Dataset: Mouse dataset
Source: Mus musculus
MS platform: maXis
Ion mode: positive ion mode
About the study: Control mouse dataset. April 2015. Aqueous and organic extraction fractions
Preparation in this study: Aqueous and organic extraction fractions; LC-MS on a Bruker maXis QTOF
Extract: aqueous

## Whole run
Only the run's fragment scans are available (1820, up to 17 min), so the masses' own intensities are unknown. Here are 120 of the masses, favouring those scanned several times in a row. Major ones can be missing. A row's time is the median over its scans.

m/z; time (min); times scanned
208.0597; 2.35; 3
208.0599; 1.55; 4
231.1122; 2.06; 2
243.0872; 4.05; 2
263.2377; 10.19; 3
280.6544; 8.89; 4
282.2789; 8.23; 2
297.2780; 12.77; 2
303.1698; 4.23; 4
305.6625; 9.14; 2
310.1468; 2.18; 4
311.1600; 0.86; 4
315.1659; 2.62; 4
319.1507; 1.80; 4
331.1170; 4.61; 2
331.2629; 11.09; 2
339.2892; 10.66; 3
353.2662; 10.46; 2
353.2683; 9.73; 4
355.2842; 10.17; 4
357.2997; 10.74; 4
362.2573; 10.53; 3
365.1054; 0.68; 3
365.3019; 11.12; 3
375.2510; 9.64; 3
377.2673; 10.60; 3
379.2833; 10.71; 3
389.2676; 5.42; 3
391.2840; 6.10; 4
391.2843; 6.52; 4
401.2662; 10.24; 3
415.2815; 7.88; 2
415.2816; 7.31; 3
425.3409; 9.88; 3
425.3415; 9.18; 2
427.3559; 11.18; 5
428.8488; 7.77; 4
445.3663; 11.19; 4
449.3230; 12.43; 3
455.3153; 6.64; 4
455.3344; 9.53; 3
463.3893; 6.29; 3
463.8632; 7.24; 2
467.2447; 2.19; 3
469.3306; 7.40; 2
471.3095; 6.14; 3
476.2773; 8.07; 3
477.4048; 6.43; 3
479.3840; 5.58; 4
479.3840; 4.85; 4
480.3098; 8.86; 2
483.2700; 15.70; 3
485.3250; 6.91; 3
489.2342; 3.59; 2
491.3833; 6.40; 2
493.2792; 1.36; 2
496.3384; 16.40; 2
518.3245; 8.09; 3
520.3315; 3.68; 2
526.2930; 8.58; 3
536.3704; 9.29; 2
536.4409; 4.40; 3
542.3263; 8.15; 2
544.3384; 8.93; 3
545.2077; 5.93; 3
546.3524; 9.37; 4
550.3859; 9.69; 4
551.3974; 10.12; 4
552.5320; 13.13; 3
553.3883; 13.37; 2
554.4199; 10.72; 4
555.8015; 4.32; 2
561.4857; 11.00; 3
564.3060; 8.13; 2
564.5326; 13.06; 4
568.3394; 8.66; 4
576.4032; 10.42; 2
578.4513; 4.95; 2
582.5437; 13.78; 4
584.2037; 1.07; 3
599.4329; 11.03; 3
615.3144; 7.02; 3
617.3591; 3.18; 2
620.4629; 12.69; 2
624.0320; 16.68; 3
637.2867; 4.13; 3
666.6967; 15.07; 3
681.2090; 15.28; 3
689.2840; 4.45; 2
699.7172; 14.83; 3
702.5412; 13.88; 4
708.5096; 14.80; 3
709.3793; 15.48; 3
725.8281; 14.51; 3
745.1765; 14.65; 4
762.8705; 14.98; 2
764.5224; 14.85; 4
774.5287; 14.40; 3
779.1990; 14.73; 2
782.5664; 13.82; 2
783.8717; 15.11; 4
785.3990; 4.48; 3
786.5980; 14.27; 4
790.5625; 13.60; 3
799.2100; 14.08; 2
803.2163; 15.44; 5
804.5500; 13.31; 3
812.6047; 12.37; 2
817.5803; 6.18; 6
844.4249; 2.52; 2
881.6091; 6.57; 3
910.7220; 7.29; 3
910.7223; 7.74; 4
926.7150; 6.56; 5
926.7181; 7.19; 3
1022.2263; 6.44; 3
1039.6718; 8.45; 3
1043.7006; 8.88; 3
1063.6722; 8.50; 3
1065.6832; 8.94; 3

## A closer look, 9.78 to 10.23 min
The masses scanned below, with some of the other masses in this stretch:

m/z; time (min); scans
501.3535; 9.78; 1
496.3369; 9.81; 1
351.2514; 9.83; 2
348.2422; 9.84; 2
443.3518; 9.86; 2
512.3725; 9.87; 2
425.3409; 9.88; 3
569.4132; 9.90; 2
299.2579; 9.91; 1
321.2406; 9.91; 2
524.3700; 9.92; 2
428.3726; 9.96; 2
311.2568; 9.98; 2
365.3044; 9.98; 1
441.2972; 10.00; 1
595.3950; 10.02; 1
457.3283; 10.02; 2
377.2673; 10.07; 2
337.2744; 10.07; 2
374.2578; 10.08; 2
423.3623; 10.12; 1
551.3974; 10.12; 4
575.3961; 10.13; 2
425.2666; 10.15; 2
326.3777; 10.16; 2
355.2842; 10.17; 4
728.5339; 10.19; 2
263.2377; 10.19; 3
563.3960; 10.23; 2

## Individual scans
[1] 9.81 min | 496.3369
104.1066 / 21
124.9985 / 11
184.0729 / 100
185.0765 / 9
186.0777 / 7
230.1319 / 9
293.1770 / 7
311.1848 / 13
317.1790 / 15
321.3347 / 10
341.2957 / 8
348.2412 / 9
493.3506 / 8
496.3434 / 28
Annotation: Level 3: LPC 16:0 | C24H50NO7P | [M+H]+. The spectrum gives chain length, not branching or attachment site.
Annotated peaks: 104.1066 = C5H14NO+ | 124.9985 = C2H6O4P+ | 184.0729 = C5H15NO4P+ | 496.3434 = C24H51NO7P+ precursor

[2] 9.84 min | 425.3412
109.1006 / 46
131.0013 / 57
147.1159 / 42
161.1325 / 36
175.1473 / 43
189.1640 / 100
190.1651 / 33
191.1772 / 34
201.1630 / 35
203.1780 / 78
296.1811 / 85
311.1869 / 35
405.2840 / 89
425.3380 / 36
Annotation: Tentative composition C29H45O2+. This scan alone may not settle the call.
Annotated peaks: 109.1006 = C8H13+ | 147.1159 = C11H15+ | 161.1325 = C12H17+ | 175.1473 = C13H19+ | 189.1640 = C14H21+ | 201.1630 = C15H21+ | 203.1780 = C15H23+ | 425.3380 = C29H45O2+ precursor

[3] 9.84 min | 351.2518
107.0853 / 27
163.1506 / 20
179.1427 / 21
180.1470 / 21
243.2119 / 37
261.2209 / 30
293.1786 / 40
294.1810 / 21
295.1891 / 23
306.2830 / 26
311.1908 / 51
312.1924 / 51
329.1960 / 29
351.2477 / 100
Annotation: Neutral losses: C4H8 to 295.1891. Low-mass fragments fit 107.0853 C8H11+.

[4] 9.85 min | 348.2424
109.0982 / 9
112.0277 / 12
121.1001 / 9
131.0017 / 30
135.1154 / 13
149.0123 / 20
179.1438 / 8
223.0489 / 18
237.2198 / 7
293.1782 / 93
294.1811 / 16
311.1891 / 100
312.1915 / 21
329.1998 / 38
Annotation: Low-mass fragments fit 135.1154 C10H15+, 121.1001 C9H13+.

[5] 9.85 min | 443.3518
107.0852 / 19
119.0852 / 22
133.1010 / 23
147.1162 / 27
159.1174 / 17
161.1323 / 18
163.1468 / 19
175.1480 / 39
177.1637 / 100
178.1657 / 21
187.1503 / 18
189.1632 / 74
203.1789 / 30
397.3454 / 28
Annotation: The ion is C29H47O3+.
Annotated peaks: 107.0852 = C8H11+ | 119.0852 = C9H11+ | 133.1010 = C10H13+ | 147.1162 = C11H15+ | 161.1323 = C12H17+ | 163.1468 = C12H19+ | 175.1480 = C13H19+ | 177.1637 = C13H21+ | 189.1632 = C14H21+ | 203.1789 = C15H23+ | 397.3454 = C28H45O+ loss of CH2O2
Chance of each structure for C29H46O3 [M+H]+: CC(=O)C1CCC2(C=O)CCC3(C)C(CCC4C5(C)CCC(O)C(C)(C)C5CCC43C)C12, p=18% | C=C(C)C1CCC2(C(=O)O)CCC3C(CCC4C3(C)CCC3C(C)(C)C(O)CCC34C)C12, p=8% | none of these, p=74%

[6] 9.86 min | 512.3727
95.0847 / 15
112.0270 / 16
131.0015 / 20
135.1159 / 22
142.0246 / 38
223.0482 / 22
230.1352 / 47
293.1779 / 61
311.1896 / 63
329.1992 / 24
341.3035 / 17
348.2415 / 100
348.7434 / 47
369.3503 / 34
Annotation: Low-mass fragments fit 135.1159 C10H15+, 95.0847 C7H11+.

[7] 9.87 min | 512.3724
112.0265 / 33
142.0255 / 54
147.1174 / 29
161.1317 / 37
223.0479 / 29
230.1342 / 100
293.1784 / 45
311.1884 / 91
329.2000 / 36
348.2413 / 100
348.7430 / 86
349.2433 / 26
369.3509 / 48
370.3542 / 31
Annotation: Low-mass fragments fit 161.1317 C12H17+.

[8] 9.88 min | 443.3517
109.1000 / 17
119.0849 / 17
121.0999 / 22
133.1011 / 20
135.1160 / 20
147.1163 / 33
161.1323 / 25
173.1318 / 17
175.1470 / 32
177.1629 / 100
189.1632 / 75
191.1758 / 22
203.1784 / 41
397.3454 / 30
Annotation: The ion is C29H47O3+.
Annotated peaks: 109.1000 = C8H13+ | 119.0849 = C9H11+ | 121.0999 = C9H13+ | 133.1011 = C10H13+ | 135.1160 = C10H15+ | 147.1163 = C11H15+ | 161.1323 = C12H17+ | 173.1318 = C13H17+ | 175.1470 = C13H19+ | 177.1629 = C13H21+ | 189.1632 = C14H21+ | 203.1784 = C15H23+ | 397.3454 = C28H45O+ loss of CH2O2
Chance of each structure for C29H46O3 [M+H]+: CC(=O)C1CCC2(C=O)CCC3(C)C(CCC4C5(C)CCC(O)C(C)(C)C5CCC43C)C12, p=18% | C=C(C)C1CCC2(C(=O)O)CCC3C(CCC4C3(C)CCC3C(C)(C)C(O)CCC34C)C12, p=8% | none of these, p=74%

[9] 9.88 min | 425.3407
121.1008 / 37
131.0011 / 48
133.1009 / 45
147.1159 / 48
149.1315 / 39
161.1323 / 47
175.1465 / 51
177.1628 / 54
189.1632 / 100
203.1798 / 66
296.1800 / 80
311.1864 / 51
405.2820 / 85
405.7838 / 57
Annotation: The ion is C29H45O2+. Likely class: Prenol lipids.
Annotated peaks: 121.1008 = C9H13+ | 133.1009 = C10H13+ | 147.1159 = C11H15+ | 149.1315 = C11H17+ | 161.1323 = C12H17+ | 175.1465 = C13H19+ | 177.1628 = C13H21+ | 189.1632 = C14H21+

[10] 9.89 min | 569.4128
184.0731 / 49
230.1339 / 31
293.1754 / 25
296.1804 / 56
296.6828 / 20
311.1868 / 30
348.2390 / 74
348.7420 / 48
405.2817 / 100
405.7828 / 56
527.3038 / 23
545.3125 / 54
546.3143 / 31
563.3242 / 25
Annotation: No annotation.

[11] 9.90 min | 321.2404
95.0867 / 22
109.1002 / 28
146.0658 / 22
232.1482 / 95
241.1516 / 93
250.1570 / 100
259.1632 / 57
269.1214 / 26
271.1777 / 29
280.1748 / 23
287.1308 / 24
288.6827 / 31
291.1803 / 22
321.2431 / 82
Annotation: Low-mass fragments fit 109.1002 C8H13+.

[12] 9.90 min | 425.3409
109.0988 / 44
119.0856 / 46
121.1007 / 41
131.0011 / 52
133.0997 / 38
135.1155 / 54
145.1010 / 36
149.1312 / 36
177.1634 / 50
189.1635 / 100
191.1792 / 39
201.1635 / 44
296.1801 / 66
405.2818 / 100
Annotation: Tentative composition C29H45O2+. This scan alone may not settle the call.
Annotated peaks: 119.0856 = C9H11+ | 121.1007 = C9H13+ | 133.0997 = C10H13+ | 135.1155 = C10H15+ | 145.1010 = C11H13+ | 149.1312 = C11H17+ | 177.1634 = C13H21+ | 189.1635 = C14H21+ | 191.1792 = C14H23+ | 201.1635 = C15H21+

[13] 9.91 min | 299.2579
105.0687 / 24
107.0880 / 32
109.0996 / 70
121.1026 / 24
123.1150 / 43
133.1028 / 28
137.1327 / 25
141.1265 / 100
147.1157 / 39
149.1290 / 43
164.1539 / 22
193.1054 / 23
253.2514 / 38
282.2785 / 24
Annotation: Tentatively 10-Oxooctadecanoic acid, CCCCCCCCC(=O)CCCCCCCCC(=O)O (C18H34O3, [M+H]+). Much of the strong signal is not assigned to this ion.

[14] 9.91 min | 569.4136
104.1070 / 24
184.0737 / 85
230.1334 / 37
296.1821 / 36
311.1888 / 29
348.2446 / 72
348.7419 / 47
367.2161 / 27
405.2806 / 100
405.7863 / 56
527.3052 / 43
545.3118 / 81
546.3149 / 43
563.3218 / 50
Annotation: Low-mass fragments fit 104.1070 C5H14NO+. Commonly read as 104.1070 (choline), though other structures fit.

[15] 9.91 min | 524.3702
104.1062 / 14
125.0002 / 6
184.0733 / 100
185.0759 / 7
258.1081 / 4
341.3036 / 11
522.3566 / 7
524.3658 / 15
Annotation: Level 3: LPC 18:0 | C26H54NO7P | [M+H]+.
Annotated peaks: 104.1062 = C5H14NO+ | 125.0002 = C2H6O4P+ | 184.0733 = C5H15NO4P+ | 258.1081 = C8H21NO6P+ | 341.3036 = C21H41O3+ loss of C5H14NO4P | 524.3658 = C26H55NO7P+ precursor

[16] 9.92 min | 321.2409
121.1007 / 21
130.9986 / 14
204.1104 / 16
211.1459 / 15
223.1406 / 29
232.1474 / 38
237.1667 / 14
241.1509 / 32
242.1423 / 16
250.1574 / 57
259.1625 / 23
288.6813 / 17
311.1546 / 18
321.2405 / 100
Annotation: Appears at about the same time as scan 13, and the two masses fit one molecule, C18H34O3, as [M+H]+ there and [M+Na]+ here. So this ion is probably C18H34NaO3+.

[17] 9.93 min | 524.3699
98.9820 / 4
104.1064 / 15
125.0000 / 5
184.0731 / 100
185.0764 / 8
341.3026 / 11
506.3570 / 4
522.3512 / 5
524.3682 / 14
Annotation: Lipid: LPC 18:0 (C26H54NO7P, [M+H]+).
Annotated peaks: 104.1064 = C5H14NO+ | 125.0000 = C2H6O4P+ | 184.0731 = C5H15NO4P+ | 341.3026 = C21H41O3+ loss of C5H14NO4P | 506.3570 = C26H53NO6P+ loss of H2O | 524.3682 = C26H55NO7P+ precursor

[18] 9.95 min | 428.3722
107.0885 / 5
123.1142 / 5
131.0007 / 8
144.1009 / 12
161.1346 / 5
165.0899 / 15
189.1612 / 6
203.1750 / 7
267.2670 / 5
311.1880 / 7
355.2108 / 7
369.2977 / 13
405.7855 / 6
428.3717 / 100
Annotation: Tentative composition C25H50NO4+.

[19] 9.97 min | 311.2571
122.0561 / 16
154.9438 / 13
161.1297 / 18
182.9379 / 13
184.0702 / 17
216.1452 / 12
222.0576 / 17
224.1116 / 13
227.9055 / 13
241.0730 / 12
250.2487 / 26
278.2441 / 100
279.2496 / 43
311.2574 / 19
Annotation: Unassigned.

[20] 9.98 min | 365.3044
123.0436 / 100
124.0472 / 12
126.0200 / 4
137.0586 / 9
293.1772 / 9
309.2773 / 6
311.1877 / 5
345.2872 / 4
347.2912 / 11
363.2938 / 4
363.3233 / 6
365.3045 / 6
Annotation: Ion C23H41O3+, likely [M+H]+ of C23H40O3; structure open.
Annotated peaks: 123.0436 = C7H7O2+ | 137.0586 = C8H9O2+ | 309.2773 = C20H37O2+ loss of C3H4O | 347.2912 = C23H39O2+ loss of H2O | 365.3045 = C23H41O3+ precursor

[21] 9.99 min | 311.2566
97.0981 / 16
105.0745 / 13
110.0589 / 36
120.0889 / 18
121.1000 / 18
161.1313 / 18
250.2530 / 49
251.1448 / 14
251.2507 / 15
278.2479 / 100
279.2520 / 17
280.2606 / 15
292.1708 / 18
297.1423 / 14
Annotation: Low-mass fragments fit 121.1000 C9H13+.

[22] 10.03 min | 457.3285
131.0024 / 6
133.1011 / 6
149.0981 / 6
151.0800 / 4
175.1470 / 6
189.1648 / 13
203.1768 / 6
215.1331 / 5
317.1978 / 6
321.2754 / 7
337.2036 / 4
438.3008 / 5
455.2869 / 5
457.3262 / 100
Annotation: Low-mass fragments fit 133.1011 C10H13+.

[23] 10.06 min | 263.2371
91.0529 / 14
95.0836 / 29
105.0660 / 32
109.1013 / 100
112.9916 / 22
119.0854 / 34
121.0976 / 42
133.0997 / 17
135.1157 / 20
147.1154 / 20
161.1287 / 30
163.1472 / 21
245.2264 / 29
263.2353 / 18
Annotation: The ion is C18H31O+. May be an in-source fragment. Much of the strong signal is not assigned to this ion.

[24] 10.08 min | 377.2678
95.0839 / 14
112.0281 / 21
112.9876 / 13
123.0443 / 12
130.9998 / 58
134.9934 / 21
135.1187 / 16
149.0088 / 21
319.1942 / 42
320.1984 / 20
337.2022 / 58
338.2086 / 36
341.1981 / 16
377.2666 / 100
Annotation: Tentative composition C21H38NaO4+. This ion alone may not settle the call. Much of the strong signal is not assigned to this ion.

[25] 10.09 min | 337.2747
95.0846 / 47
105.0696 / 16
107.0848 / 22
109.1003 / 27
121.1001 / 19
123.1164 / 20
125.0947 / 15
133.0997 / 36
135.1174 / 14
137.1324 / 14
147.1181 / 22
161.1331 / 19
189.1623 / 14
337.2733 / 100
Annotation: The ion is C21H37O3+.
Annotated peaks: 95.0846 = C7H11+ | 105.0696 = C8H9+ | 107.0848 = C8H11+ | 109.1003 = C8H13+ | 121.1001 = C9H13+ | 123.1164 = C9H15+ | 125.0947 = C8H13O+ | 133.0997 = C10H13+ | 137.1324 = C10H17+ | 189.1623 = C14H21+ loss of C7H16O3 | 337.2733 = C21H37O3+ precursor

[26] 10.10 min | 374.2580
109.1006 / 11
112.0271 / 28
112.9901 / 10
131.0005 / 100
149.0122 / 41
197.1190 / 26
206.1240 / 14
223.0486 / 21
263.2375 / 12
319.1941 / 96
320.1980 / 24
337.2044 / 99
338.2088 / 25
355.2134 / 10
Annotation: Low-mass fragments fit 109.1006 C8H13+.

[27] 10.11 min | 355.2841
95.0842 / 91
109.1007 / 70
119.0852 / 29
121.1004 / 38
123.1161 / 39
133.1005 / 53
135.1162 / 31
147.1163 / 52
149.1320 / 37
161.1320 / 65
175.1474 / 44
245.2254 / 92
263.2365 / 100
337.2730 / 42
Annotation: Ion C21H39O4+, likely [M+H]+ of C21H38O4; structure open.
Annotated peaks: 95.0842 = C7H11+ | 109.1007 = C8H13+ | 119.0852 = C9H11+ | 121.1004 = C9H13+ | 123.1161 = C9H15+ | 133.1005 = C10H13+ | 135.1162 = C10H15+ | 147.1163 = C11H15+ | 149.1320 = C11H17+ | 161.1320 = C12H17+ | 175.1474 = C13H19+ | 245.2254 = C18H29+ | 263.2365 = C18H31O+ loss of C3H8O3 | 337.2730 = C21H37O3+ loss of H2O

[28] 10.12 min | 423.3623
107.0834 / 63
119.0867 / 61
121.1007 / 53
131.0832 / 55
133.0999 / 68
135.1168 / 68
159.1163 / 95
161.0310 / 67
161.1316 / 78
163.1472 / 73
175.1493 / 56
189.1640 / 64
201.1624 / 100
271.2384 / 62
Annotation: Tentative composition C30H47O+.

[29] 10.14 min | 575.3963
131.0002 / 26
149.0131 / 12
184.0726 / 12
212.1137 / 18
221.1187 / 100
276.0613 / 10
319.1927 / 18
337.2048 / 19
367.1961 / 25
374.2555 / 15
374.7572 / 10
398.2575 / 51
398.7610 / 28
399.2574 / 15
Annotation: Unassigned.

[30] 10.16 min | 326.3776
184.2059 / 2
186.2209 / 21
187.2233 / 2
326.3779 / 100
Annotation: Didecyl-dimethylammonium, CCCCCCCCCC[N+](C)(C)CCCCCCCCCC or a close isomer (C22H48N, [M]+). Likely class: Organonitrogen compounds.
Annotated peaks: 184.2059 = C12H26N+ loss of C10H22 | 186.2209 = C12H28N+ loss of C10H20 | 326.3779 = C22H48N+ precursor

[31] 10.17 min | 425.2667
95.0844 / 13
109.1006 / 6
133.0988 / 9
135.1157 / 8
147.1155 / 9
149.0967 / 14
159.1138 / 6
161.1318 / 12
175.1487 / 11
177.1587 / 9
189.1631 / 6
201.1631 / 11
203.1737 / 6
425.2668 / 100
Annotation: Low-mass fragments fit 161.1318 C12H17+, 147.1155 C11H15+, 135.1157 C10H15+, 109.1006 C8H13+, 95.0844 C7H11+.

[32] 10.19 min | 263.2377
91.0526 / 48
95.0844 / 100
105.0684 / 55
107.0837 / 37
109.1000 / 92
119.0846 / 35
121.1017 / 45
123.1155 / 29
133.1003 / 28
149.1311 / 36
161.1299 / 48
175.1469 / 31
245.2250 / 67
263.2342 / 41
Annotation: Ion C18H31O+, likely [M+H-H2O]+ of C18H32O2; structure open.

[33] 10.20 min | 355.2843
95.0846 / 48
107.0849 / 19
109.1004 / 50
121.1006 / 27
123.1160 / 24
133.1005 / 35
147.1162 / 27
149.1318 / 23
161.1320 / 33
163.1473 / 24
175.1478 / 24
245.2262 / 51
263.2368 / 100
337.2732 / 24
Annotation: Ion C21H39O4+, likely [M+H]+ of C21H38O4; structure open.
Annotated peaks: 95.0846 = C7H11+ | 107.0849 = C8H11+ | 109.1004 = C8H13+ | 121.1006 = C9H13+ | 123.1160 = C9H15+ | 133.1005 = C10H13+ | 147.1162 = C11H15+ | 149.1318 = C11H17+ | 161.1320 = C12H17+ | 163.1473 = C12H19+ loss of C9H20O4 | 175.1478 = C13H19+ | 245.2262 = C18H29+ | 263.2368 = C18H31O+ loss of C3H8O3 | 337.2732 = C21H37O3+ loss of H2O

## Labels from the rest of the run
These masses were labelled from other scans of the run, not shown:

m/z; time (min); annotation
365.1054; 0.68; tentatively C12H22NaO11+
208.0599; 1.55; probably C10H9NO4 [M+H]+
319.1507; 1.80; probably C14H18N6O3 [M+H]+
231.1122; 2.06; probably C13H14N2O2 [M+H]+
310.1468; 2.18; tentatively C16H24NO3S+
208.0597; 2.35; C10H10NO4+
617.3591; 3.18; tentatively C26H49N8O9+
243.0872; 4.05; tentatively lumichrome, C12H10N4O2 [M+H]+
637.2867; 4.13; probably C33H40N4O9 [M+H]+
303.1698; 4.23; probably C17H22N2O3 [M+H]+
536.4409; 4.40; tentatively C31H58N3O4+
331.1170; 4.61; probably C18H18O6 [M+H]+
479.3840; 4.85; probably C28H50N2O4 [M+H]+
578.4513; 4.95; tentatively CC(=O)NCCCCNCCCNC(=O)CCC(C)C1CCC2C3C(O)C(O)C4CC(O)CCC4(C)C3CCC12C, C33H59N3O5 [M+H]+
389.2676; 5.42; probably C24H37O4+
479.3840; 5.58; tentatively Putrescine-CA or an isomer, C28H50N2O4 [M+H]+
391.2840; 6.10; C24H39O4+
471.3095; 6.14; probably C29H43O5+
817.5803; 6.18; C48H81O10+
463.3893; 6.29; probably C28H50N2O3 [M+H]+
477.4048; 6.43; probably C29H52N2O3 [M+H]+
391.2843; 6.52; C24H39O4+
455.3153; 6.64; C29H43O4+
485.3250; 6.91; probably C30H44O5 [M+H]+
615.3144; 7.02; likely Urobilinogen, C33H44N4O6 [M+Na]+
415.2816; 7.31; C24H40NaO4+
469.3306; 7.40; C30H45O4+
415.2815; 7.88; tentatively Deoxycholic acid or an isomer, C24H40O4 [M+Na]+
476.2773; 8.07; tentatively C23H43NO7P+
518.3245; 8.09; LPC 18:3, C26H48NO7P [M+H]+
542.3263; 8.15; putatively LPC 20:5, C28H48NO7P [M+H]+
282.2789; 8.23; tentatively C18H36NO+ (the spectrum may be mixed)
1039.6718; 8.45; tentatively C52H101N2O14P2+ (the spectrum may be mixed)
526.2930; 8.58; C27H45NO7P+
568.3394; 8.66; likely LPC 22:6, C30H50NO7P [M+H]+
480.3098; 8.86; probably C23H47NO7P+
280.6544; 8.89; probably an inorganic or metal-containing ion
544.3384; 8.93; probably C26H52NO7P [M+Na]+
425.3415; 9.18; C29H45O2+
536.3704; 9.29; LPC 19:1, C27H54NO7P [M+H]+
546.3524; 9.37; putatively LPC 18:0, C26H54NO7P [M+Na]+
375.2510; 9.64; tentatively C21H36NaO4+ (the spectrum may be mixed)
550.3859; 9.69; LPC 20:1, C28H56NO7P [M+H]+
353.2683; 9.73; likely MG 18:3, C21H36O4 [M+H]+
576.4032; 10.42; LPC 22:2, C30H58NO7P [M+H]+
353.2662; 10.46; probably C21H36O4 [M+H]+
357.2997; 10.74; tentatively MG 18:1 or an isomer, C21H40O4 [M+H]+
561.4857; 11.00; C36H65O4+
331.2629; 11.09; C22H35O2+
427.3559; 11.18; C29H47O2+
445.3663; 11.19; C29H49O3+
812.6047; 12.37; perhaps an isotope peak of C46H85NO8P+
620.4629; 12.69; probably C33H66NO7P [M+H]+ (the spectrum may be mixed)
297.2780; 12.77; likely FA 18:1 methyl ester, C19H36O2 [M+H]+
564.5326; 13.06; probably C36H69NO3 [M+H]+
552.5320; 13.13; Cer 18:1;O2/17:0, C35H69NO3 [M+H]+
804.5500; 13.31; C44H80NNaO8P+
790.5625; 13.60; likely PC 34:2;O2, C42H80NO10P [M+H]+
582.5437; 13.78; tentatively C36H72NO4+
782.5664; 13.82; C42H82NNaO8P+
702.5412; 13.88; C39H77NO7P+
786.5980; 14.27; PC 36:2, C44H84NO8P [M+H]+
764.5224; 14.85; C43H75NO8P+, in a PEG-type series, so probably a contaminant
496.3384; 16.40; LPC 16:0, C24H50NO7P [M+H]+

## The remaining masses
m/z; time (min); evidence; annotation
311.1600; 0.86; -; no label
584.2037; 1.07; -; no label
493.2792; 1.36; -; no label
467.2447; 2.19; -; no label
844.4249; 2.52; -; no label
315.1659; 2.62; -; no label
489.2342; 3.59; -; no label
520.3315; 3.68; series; probably an ethoxylated polymer, one of a series 44.026 Da apart in neutral mass
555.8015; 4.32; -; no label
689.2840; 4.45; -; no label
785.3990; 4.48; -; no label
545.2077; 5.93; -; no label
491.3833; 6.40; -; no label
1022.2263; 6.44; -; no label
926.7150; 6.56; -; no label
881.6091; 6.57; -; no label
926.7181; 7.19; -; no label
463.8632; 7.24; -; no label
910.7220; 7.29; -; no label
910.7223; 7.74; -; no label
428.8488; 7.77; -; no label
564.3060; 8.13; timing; probably [M+Na]+ of the molecule that gives 542.3263 (putatively LPC 20:5)
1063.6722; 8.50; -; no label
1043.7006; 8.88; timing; probably [2M+H]+ of the molecule that gives 544.3384 (C26H52NO7P)
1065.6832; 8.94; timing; probably [2M+Na]+ of the molecule that gives 544.3384 (C26H52NO7P)
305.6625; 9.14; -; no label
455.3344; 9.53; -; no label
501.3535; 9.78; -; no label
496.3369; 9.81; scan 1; LPC 16:0, C24H50NO7P [M+H]+
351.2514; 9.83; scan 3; no label
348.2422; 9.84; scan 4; no label
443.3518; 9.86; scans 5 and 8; C29H47O3+
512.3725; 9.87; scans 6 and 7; no label
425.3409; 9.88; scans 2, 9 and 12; tentatively C29H45O2+
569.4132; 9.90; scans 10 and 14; no label
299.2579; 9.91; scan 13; tentatively 10-Oxooctadecanoic acid, C18H34O3 [M+H]+ (the spectrum may be mixed)
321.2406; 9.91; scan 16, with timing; probably [M+Na]+ of the molecule that gives 299.2579 (tentatively 10-Oxooctadecanoic acid)
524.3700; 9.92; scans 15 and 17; LPC 18:0, C26H54NO7P [M+H]+
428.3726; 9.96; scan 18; tentatively C25H50NO4+
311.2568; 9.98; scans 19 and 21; no label
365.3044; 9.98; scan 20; probably C23H40O3 [M+H]+
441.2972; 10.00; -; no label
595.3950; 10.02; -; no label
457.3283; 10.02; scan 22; no label
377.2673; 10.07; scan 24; tentatively C21H38NaO4+ (the spectrum may be mixed)
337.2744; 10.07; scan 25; C21H37O3+
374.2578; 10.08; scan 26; no label
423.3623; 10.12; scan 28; tentatively C30H47O+
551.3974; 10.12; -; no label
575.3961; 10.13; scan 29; no label
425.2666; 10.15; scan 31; no label
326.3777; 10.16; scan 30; Didecyl-dimethylammonium or an isomer, C22H48N [M]+, usually a lab contaminant
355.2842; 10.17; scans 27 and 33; probably C21H38O4 [M+H]+
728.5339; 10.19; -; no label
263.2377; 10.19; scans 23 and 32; probably C18H32O2 [M+H-H2O]+
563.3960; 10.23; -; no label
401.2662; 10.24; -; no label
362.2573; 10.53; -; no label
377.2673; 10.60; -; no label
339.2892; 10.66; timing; probably [M+H-H2O]+ of the molecule that gives 357.2997 (tentatively MG 18:1 or an isomer)
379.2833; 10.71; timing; probably [M+Na]+ of the molecule that gives 357.2997 (tentatively MG 18:1 or an isomer)
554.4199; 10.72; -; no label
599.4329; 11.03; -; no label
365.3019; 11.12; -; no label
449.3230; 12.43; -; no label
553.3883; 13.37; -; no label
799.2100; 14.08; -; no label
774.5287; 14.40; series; probably an ethoxylated polymer, one of a series 44.026 Da apart in neutral mass
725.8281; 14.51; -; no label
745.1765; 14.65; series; probably an ethoxylated polymer, one of a series 44.026 Da apart in neutral mass
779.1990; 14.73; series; probably an ethoxylated polymer, one of a series 44.026 Da apart in neutral mass
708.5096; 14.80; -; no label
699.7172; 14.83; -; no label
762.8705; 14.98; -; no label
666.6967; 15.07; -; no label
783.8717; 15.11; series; probably an ethoxylated polymer, one of a series 44.026 Da apart in neutral mass
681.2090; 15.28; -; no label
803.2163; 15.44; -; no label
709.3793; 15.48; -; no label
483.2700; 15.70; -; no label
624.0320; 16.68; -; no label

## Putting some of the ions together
- At 8.15 min, 2 masses probably come from one molecule, putatively LPC 20:5 (C28H48NO7P): 542.3263 [M+H]+ and 564.3060 [M+Na]+.
- At 8.93 min, 3 masses probably come from one molecule, C26H52NO7P: 544.3384 [M+Na]+, 1043.7006 [2M+H]+ and 1065.6832 [2M+Na]+.
- At 9.91 min, 2 masses probably come from one molecule, tentatively 10-Oxooctadecanoic acid (C18H34O3): 299.2579 [M+H]+ and 321.2406 [M+Na]+.
- At 10.74 min, 3 masses probably come from one molecule, tentatively MG 18:1 or an isomer (C21H40O4): 357.2997 [M+H]+, 379.2833 [M+Na]+ and 339.2892 [M+H-H2O]+.